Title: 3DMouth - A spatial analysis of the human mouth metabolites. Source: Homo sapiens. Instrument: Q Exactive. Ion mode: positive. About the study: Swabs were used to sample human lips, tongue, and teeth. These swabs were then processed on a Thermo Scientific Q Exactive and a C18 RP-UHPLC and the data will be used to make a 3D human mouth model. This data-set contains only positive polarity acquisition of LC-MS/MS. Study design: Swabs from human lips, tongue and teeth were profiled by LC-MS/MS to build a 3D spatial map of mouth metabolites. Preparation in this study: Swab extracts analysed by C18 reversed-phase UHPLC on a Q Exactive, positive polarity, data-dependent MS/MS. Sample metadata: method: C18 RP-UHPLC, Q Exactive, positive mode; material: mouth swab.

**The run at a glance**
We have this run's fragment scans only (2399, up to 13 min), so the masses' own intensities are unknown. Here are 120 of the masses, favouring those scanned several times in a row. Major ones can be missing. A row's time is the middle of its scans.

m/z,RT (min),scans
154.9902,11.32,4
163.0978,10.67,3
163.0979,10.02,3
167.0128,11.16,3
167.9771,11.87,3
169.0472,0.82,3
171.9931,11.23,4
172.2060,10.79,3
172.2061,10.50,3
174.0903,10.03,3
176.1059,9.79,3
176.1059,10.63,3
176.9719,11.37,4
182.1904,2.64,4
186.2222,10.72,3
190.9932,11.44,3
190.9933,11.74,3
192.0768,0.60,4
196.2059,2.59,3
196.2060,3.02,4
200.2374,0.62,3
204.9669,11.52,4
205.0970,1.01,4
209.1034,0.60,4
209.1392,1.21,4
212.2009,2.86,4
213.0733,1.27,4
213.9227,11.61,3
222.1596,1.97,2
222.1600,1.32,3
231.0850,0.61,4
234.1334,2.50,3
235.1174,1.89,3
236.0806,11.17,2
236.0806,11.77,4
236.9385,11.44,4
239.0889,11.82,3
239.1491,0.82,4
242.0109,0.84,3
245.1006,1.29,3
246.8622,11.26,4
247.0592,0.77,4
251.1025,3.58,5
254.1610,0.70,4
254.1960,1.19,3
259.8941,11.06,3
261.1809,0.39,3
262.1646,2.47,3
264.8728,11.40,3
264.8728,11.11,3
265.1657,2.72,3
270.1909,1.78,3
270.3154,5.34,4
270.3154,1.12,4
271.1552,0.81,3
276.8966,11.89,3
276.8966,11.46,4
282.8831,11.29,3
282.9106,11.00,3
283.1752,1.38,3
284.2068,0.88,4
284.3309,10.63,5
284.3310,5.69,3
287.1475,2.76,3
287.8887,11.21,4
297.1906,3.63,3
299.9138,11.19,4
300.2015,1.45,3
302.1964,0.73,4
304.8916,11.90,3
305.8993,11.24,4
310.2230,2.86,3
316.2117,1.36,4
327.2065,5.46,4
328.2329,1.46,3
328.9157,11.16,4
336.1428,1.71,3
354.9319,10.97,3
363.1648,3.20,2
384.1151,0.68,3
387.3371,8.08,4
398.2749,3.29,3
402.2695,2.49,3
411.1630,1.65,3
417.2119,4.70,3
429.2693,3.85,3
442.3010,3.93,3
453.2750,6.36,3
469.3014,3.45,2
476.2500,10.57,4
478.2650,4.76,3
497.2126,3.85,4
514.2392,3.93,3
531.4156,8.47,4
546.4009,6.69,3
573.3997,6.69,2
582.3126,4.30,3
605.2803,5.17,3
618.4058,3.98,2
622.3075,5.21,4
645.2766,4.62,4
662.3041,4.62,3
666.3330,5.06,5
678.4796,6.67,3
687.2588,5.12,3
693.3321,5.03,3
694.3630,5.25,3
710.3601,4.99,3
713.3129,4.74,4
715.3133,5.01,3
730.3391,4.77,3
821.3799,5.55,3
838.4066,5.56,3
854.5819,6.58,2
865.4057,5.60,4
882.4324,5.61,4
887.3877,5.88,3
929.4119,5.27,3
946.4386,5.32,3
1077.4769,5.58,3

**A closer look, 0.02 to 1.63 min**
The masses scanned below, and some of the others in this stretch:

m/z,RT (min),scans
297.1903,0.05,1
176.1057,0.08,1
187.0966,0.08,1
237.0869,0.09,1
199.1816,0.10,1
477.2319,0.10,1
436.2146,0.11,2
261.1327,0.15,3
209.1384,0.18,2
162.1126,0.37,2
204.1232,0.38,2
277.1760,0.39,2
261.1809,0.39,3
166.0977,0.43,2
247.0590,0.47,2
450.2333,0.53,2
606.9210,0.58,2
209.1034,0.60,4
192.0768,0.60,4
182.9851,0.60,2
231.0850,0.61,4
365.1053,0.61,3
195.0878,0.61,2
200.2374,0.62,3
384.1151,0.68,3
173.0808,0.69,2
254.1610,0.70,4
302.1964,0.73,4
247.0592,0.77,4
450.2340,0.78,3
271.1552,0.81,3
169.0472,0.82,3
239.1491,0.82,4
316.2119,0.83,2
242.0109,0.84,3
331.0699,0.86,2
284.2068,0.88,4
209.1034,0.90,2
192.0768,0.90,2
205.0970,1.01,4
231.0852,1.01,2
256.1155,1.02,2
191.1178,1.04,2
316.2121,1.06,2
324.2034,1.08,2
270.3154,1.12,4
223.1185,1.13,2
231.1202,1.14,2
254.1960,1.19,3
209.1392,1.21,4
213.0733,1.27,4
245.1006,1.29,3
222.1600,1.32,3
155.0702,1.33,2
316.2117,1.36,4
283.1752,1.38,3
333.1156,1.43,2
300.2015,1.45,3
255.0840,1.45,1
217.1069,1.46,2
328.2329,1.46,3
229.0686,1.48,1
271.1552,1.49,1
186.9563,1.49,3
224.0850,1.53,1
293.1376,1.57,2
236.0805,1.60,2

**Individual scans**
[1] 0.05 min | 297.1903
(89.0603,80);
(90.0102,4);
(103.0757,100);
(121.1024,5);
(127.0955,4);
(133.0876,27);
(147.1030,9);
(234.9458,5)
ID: Tentatively hexaethylene glycol monomethyl ether, COCCOCCOCCOCCOCCOCCO or a related isomer (C13H28O7, [M+H]+).
Peak formulas, by exact mass: 89.0603 C4H9O2+; 103.0757 C5H11O2+; 121.1024 C9H13+; 147.1030 C7H15O3+
Possible structures for C13H28O7 [M+H]+ (probability): hexaethylene glycol monomethyl ether, COCCOCCOCCOCCOCCOCCO, p=0.44; not listed, p=0.56

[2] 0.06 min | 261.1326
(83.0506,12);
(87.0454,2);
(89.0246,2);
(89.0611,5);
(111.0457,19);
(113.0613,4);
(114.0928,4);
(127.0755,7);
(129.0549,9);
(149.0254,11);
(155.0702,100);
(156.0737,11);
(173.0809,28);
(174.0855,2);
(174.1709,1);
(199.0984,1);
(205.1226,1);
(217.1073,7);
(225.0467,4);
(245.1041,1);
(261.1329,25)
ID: Reads as magnesium adduct ion (MgC12H19N3O2+).

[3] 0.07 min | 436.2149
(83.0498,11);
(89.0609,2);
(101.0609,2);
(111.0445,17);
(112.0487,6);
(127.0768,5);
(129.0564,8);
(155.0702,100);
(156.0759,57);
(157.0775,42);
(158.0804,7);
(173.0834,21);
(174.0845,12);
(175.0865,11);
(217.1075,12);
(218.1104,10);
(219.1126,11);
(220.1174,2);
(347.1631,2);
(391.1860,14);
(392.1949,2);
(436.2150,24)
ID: Reads as magnesium adduct ion (MgC16H34N3O9+).

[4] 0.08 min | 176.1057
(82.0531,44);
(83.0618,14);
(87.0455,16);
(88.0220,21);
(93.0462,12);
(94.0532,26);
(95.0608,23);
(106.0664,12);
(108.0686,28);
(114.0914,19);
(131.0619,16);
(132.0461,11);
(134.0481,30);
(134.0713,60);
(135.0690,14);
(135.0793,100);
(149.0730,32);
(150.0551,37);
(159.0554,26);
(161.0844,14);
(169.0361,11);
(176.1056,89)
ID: Tentative composition C11H14NO+. This scan alone may not settle the call.

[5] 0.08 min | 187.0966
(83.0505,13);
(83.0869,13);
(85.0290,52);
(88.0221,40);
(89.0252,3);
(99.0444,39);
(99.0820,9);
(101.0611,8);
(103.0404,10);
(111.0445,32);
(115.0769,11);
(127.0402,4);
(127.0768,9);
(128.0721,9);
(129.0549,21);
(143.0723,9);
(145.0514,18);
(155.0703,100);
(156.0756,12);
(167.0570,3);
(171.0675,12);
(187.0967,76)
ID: Ion C9H15O4+, likely [M+H]+ of C9H14O4; structure open.
Peak formulas, by exact mass: 83.0505 C5H7O+; 83.0869 C6H11+; 85.0290 C4H5O2+; 99.0444 C5H7O2+; 99.0820 C6H11O+; 101.0611 C5H9O2+; 103.0404 C4H7O3+; 111.0445 C6H7O2+; 115.0769 C6H11O2+; 127.0768 C7H11O2+; 129.0549 C6H9O3+; 143.0723 C7H11O3+; 145.0514 C6H9O4+; 171.0675 C8H11O4+; 187.0967 precursor
Possible structures for C9H14O4 [M+H]+ (probability): 4-(1-methoxyethoxy)-2,5-dimethylfuran-3-one, COC(C)OC1=C(C)OC(C)C1=O, p=0.16; not listed, p=0.84

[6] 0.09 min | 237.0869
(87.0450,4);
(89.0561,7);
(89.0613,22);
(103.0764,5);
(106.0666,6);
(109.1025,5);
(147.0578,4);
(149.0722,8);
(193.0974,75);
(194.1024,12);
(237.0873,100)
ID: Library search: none. Candidate ion formulas, none certain: C11H13N2O4+, score 0.85. The first would be C11H12N2O4 as [M+H]+. Under C11H13N2O4+: fragment formulas: 193.0974 C10H13N2O2+, 149.0722 C8H9N2O+, 109.1025 C8H13+, 106.0666 C7H8N+, 89.0613 C4H9O2+, 87.0450 C4H7O2+. Neutral losses: CO2 to 193.0974.

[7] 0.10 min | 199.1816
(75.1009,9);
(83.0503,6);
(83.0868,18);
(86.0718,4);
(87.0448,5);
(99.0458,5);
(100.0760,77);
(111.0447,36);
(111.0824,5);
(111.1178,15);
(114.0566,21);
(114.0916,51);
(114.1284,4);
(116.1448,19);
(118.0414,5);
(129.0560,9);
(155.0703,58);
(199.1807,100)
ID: Tentative composition C11H23N2O+. This scan alone may not settle the call.
Peak formulas, by exact mass: 83.0503 C5H7O+; 83.0868 C6H11+; 100.0760 C5H10NO+; 111.0824 C7H11O+; 111.1178 C8H15+; 114.0916 C6H12NO+; 114.1284 C7H16N+; 116.1448 C7H18N+; 199.1807 precursor

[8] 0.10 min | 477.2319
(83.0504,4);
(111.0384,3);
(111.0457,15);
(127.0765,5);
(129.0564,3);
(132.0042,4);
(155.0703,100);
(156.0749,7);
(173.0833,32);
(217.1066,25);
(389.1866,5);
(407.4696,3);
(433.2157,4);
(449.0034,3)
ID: Ion C22H37O11+, likely [M+H]+ of C22H36O11; structure open.
Peak formulas, by exact mass: 83.0504 C5H7O+; 111.0457 C6H7O2+; 127.0765 C7H11O2+; 217.1066 C10H17O5+
Possible structures for C22H36O11 [M+H]+ (probability): O=C1CCCCC(=O)OCCOCCOC(=O)CCCCC(=O)OCCOCCOCCO1 (in silico), p=0.20; not listed, p=0.80

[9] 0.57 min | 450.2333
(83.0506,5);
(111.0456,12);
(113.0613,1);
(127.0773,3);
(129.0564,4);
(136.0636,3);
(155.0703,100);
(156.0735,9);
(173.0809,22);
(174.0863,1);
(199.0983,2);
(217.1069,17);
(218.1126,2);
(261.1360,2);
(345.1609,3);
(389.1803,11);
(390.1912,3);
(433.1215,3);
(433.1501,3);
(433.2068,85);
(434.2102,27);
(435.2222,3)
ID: Likely 1,4,7,14,17,20-hexaoxacyclohexacosane-8,13,21,26-tetrone, O=C1CCCCC(=O)OCCOCCOC(=O)CCCCC(=O)OCCOCCO1 (C20H32O10, [M+NH4]+). Likely class: Carboxylic acids and derivatives.
Peak formulas, by exact mass: 83.0506 C5H7O+; 111.0456 C6H7O2+; 217.1069 C10H17O5+; 389.1803 C18H29O9+; 433.2068 C20H33O10+
Possible structures for C20H32O10 [M+NH4]+ (probability): 1,4,7,14,17,20-hexaoxacyclohexacosane-8,13,21,26-tetrone, O=C1CCCCC(=O)OCCOCCOC(=O)CCCCC(=O)OCCOCCO1, p=0.74; not listed, p=0.26

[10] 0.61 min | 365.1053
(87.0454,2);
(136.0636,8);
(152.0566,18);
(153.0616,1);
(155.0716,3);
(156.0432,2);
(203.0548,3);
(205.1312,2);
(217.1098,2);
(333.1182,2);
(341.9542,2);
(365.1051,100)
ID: Tentative composition C12H22NaO11+. This scan alone may not settle the call.

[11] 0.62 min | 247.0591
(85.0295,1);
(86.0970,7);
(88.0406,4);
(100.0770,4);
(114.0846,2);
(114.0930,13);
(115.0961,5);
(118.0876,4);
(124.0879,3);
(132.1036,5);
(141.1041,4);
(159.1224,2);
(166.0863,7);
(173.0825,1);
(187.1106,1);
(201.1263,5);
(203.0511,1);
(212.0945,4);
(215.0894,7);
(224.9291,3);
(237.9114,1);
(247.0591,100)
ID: Tentative composition C9H12KN4O2+. Another ion of the same compound would help confirm this.

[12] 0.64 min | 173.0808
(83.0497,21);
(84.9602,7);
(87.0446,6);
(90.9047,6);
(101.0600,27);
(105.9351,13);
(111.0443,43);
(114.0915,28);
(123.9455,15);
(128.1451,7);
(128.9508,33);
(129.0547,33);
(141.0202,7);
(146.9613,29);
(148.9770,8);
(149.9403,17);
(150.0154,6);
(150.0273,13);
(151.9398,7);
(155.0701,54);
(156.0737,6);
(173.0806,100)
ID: Composition C8H13O4+; not identified further. May be an in-source fragment.

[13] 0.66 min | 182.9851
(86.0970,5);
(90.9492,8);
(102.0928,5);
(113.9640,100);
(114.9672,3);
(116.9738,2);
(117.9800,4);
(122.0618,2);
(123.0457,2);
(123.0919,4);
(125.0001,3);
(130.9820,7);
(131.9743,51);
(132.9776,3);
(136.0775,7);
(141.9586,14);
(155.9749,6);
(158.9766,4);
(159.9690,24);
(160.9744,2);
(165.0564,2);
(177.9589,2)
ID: Likely inorganic or metal-containing ion.

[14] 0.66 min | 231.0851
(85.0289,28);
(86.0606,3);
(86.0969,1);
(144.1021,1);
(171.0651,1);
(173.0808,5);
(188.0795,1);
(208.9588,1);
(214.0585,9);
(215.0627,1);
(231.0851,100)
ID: Ion C9H12N4NaO2+, likely [M+Na]+ of C9H12N4O2; structure open. This scan alone may not settle the call.
Peak formulas, by exact mass: 85.0289 C4H5O2+; 86.0606 C4H8NO+; 188.0795 C8H11N3NaO+; 214.0585 C9H9N3NaO2+; 231.0851 precursor

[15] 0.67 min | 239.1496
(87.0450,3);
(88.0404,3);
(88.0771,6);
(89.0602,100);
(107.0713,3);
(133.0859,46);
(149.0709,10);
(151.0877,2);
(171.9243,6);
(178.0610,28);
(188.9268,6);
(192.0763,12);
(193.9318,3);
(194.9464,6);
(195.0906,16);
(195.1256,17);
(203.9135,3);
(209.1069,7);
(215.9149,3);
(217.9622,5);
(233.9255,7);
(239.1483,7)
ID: Tentatively pentaethylene glycol, OCCOCCOCCOCCOCCO or a related isomer (C10H22O6, [M+H]+).
Peak formulas, by exact mass: 89.0602 C4H9O2+; 239.1483 precursor
Possible structures for C10H22O6 [M+H]+ (probability): pentaethylene glycol, OCCOCCOCCOCCOCCO, p=0.43; not listed, p=0.57

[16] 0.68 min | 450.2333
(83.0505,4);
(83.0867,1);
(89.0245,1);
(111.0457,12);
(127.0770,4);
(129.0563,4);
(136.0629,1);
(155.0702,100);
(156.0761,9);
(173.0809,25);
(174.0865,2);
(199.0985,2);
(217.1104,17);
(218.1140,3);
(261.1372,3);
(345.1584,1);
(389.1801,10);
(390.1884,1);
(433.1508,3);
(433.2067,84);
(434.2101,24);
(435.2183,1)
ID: Likely 1,4,7,14,17,20-hexaoxacyclohexacosane-8,13,21,26-tetrone, O=C1CCCCC(=O)OCCOCCOC(=O)CCCCC(=O)OCCOCCO1 (C20H32O10, [M+NH4]+). Likely class: Carboxylic acids and derivatives.
Peak formulas, by exact mass: 111.0457 C6H7O2+; 127.0770 C7H11O2+; 389.1801 C18H29O9+; 433.2067 C20H33O10+
Possible structures for C20H32O10 [M+NH4]+ (probability): 1,4,7,14,17,20-hexaoxacyclohexacosane-8,13,21,26-tetrone, O=C1CCCCC(=O)OCCOCCOC(=O)CCCCC(=O)OCCOCCO1, p=0.74; not listed, p=0.26

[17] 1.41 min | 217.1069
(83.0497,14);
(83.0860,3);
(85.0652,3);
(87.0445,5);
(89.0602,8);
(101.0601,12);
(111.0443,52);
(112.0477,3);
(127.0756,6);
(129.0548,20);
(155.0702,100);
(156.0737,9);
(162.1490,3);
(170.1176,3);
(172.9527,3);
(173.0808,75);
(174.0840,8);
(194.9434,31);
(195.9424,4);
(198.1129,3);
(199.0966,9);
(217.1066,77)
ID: Tentative composition C10H17O5+.
Peak formulas, by exact mass: 83.0497 C5H7O+; 87.0445 C4H7O2+; 89.0602 C4H9O2+; 101.0601 C5H9O2+; 111.0443 C6H7O2+; 127.0756 C7H11O2+; 129.0548 C6H9O3+; 199.0966 C10H15O4+; 217.1066 precursor

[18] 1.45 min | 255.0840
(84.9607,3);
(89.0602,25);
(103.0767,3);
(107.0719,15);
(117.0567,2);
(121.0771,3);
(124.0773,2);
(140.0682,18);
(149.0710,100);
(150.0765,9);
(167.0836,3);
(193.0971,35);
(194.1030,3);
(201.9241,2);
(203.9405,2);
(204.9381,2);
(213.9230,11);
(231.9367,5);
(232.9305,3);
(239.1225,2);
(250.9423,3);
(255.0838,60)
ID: Tentative composition C10H16NaO6+. Another ion of the same compound would help confirm this. Some main peaks are unassigned, so the spectrum may be mixed.

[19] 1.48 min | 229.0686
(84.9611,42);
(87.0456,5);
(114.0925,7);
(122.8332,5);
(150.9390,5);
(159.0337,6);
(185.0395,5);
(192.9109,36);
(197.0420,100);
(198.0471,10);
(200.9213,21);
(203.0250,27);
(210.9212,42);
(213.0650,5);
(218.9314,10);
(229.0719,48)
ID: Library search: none. No formula scored well. Neutral losses: CH4O to 197.0420. By mass alone: 87.0456 C4H7O2+.

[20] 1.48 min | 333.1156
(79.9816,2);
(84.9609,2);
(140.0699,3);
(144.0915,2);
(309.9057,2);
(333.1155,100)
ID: Tentative composition C12H22NaO9+. This scan alone may not settle the call.

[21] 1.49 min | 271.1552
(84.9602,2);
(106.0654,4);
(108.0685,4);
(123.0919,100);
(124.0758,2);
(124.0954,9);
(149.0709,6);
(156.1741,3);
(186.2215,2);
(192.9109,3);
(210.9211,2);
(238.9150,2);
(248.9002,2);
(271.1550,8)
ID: Tentative composition C15H19N4O+.
Peak formulas, by exact mass: 106.0654 C7H8N+; 123.0919 C7H11N2+; 149.0709 C8H9N2O+; 271.1550 precursor
Possible structures for C15H18N4O [M+H]+ (probability): 1,3-bis(5-amino-2-methylphenyl)urea, Cc1ccc(N)cc1NC(=O)Nc1cc(N)ccc1C, p=0.23; 1,3-bis(3-amino-4-methylphenyl)urea, Cc1ccc(NC(=O)Nc2ccc(C)c(N)c2)cc1N, p=0.07; not listed, p=0.70

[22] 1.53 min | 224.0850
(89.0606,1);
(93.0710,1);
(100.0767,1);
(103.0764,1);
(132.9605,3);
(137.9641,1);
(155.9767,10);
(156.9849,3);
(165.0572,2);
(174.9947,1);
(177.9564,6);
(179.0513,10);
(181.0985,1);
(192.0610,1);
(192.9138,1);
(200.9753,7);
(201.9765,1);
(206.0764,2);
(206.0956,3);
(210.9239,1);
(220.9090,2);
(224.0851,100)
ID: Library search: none. No formula scored well. Neutral losses: H2O to 206.0764. By mass alone: 93.0710 C7H9+.

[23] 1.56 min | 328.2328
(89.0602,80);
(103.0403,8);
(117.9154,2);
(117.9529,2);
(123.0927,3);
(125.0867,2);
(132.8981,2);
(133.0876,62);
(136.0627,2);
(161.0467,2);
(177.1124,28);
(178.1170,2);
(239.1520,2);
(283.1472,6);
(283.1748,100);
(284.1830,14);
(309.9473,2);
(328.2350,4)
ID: Tentatively CCOCCOCCOCCOCCOCCOCCO (C14H30O7, [M+NH4]+). Likely class: Organooxygen compounds.
Peak formulas, by exact mass: 89.0602 C4H9O2+; 103.0403 C4H7O3+; 177.1124 C8H17O4+; 283.1748 C12H27O7+; 328.2350 precursor
Possible structures for C14H30O7 [M+NH4]+ (probability): CCOCCOCCOCCOCCOCCOCCO, p=0.62; not listed, p=0.38

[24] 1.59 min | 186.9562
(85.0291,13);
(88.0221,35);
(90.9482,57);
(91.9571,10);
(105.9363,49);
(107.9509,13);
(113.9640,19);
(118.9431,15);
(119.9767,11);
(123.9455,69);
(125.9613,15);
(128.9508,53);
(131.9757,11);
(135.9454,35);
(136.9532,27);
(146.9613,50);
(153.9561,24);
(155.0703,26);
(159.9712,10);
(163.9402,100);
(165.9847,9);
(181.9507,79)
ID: Likely inorganic or metal-containing ion.

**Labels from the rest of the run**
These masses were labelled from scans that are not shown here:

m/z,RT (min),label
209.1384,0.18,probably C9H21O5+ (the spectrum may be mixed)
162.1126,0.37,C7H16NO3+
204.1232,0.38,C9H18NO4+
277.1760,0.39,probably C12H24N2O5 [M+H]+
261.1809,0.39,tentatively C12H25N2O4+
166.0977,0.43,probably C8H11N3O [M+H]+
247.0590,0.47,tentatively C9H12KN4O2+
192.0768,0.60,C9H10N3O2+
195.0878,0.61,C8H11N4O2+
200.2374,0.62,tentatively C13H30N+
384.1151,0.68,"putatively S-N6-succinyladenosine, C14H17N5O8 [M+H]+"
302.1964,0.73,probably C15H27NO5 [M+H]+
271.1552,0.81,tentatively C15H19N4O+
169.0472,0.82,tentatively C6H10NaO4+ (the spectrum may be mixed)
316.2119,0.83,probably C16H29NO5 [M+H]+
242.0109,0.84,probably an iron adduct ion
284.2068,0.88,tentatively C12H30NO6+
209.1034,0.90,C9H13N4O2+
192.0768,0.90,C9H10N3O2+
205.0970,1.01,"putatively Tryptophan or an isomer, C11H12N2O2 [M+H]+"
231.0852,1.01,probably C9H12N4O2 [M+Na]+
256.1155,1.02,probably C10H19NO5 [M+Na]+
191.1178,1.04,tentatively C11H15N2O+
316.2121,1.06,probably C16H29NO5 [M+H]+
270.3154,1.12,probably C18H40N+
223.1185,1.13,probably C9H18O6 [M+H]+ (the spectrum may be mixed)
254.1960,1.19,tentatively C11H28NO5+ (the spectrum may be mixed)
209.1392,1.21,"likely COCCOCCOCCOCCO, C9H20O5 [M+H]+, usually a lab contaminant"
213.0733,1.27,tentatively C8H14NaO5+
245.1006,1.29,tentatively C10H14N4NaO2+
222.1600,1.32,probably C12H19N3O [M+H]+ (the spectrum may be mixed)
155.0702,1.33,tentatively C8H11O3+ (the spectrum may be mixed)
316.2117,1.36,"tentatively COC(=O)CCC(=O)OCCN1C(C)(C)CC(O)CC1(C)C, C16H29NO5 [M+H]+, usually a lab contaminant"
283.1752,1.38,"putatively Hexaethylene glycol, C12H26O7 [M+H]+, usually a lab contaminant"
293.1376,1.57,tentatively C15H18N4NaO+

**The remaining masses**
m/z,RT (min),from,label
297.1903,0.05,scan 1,"tentatively hexaethylene glycol monomethyl ether or an isomer, C13H28O7 [M+H]+, usually a lab contaminant"
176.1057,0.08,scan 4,tentatively C11H14NO+
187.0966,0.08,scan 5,probably C9H14O4 [M+H]+
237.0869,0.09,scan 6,no label
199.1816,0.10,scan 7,tentatively C11H23N2O+
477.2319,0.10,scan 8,probably C22H36O11 [M+H]+
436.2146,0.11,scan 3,probably a magnesium adduct ion
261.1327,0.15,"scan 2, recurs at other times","probably a magnesium adduct ion (perhaps background, or a peak's tail)"
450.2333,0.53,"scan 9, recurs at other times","likely 1,4,7,14,17,20-hexaoxacyclohexacosane-8,13,21,26-tetrone, C20H32O10 [M+NH4]+, usually a lab contaminant (perhaps background, or a peak's tail)"
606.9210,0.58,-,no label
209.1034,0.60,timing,probably [M+H]+ of the molecule that gives 231.0850 (C9H12N4O2)
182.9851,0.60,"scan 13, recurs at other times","probably an inorganic or metal-containing ion (perhaps background, or a peak's tail)"
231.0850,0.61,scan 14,probably C9H12N4O2 [M+Na]+
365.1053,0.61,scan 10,tentatively C12H22NaO11+
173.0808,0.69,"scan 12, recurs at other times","probably C8H13O4+ (perhaps background, or a peak's tail)"
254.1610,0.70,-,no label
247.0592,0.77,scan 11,tentatively C9H12KN4O2+
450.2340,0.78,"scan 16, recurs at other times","likely 1,4,7,14,17,20-hexaoxacyclohexacosane-8,13,21,26-tetrone, C20H32O10 [M+NH4]+, usually a lab contaminant (perhaps background, or a peak's tail)"
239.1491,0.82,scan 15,"tentatively pentaethylene glycol or an isomer, C10H22O6 [M+H]+, usually a lab contaminant"
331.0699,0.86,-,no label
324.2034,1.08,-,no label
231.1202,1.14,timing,"probably [M+Na]+ of the molecule that gives 209.1392 (likely COCCOCCOCCOCCO), usually a lab contaminant"
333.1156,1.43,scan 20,tentatively C12H22NaO9+
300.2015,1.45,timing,"probably [M+NH4]+ of the molecule that gives 283.1752 (putatively Hexaethylene glycol), usually a lab contaminant"
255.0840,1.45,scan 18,tentatively C10H16NaO6+ (the spectrum may be mixed)
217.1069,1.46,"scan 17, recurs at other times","tentatively C10H17O5+ (perhaps background, or a peak's tail)"
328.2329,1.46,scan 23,"tentatively CCOCCOCCOCCOCCOCCOCCO, C14H30O7 [M+NH4]+, usually a lab contaminant"
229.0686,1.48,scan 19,no label
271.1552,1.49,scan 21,tentatively C15H19N4O+
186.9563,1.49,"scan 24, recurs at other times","probably an inorganic or metal-containing ion (perhaps background, or a peak's tail)"
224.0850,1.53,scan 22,no label
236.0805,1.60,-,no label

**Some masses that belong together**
- At 0.61 min, 2 masses probably come from one molecule, C9H12N4O2: 231.0850 [M+Na]+ and 209.1034 [M+H]+.
- At 1.21 min, 2 masses probably come from one molecule, likely COCCOCCOCCOCCO (C9H20O5), usually a lab contaminant: 209.1392 [M+H]+ and 231.1202 [M+Na]+.
- At 1.38 min, 2 masses probably come from one molecule, putatively Hexaethylene glycol (C12H26O7), usually a lab contaminant: 283.1752 [M+H]+ and 300.2015 [M+NH4]+.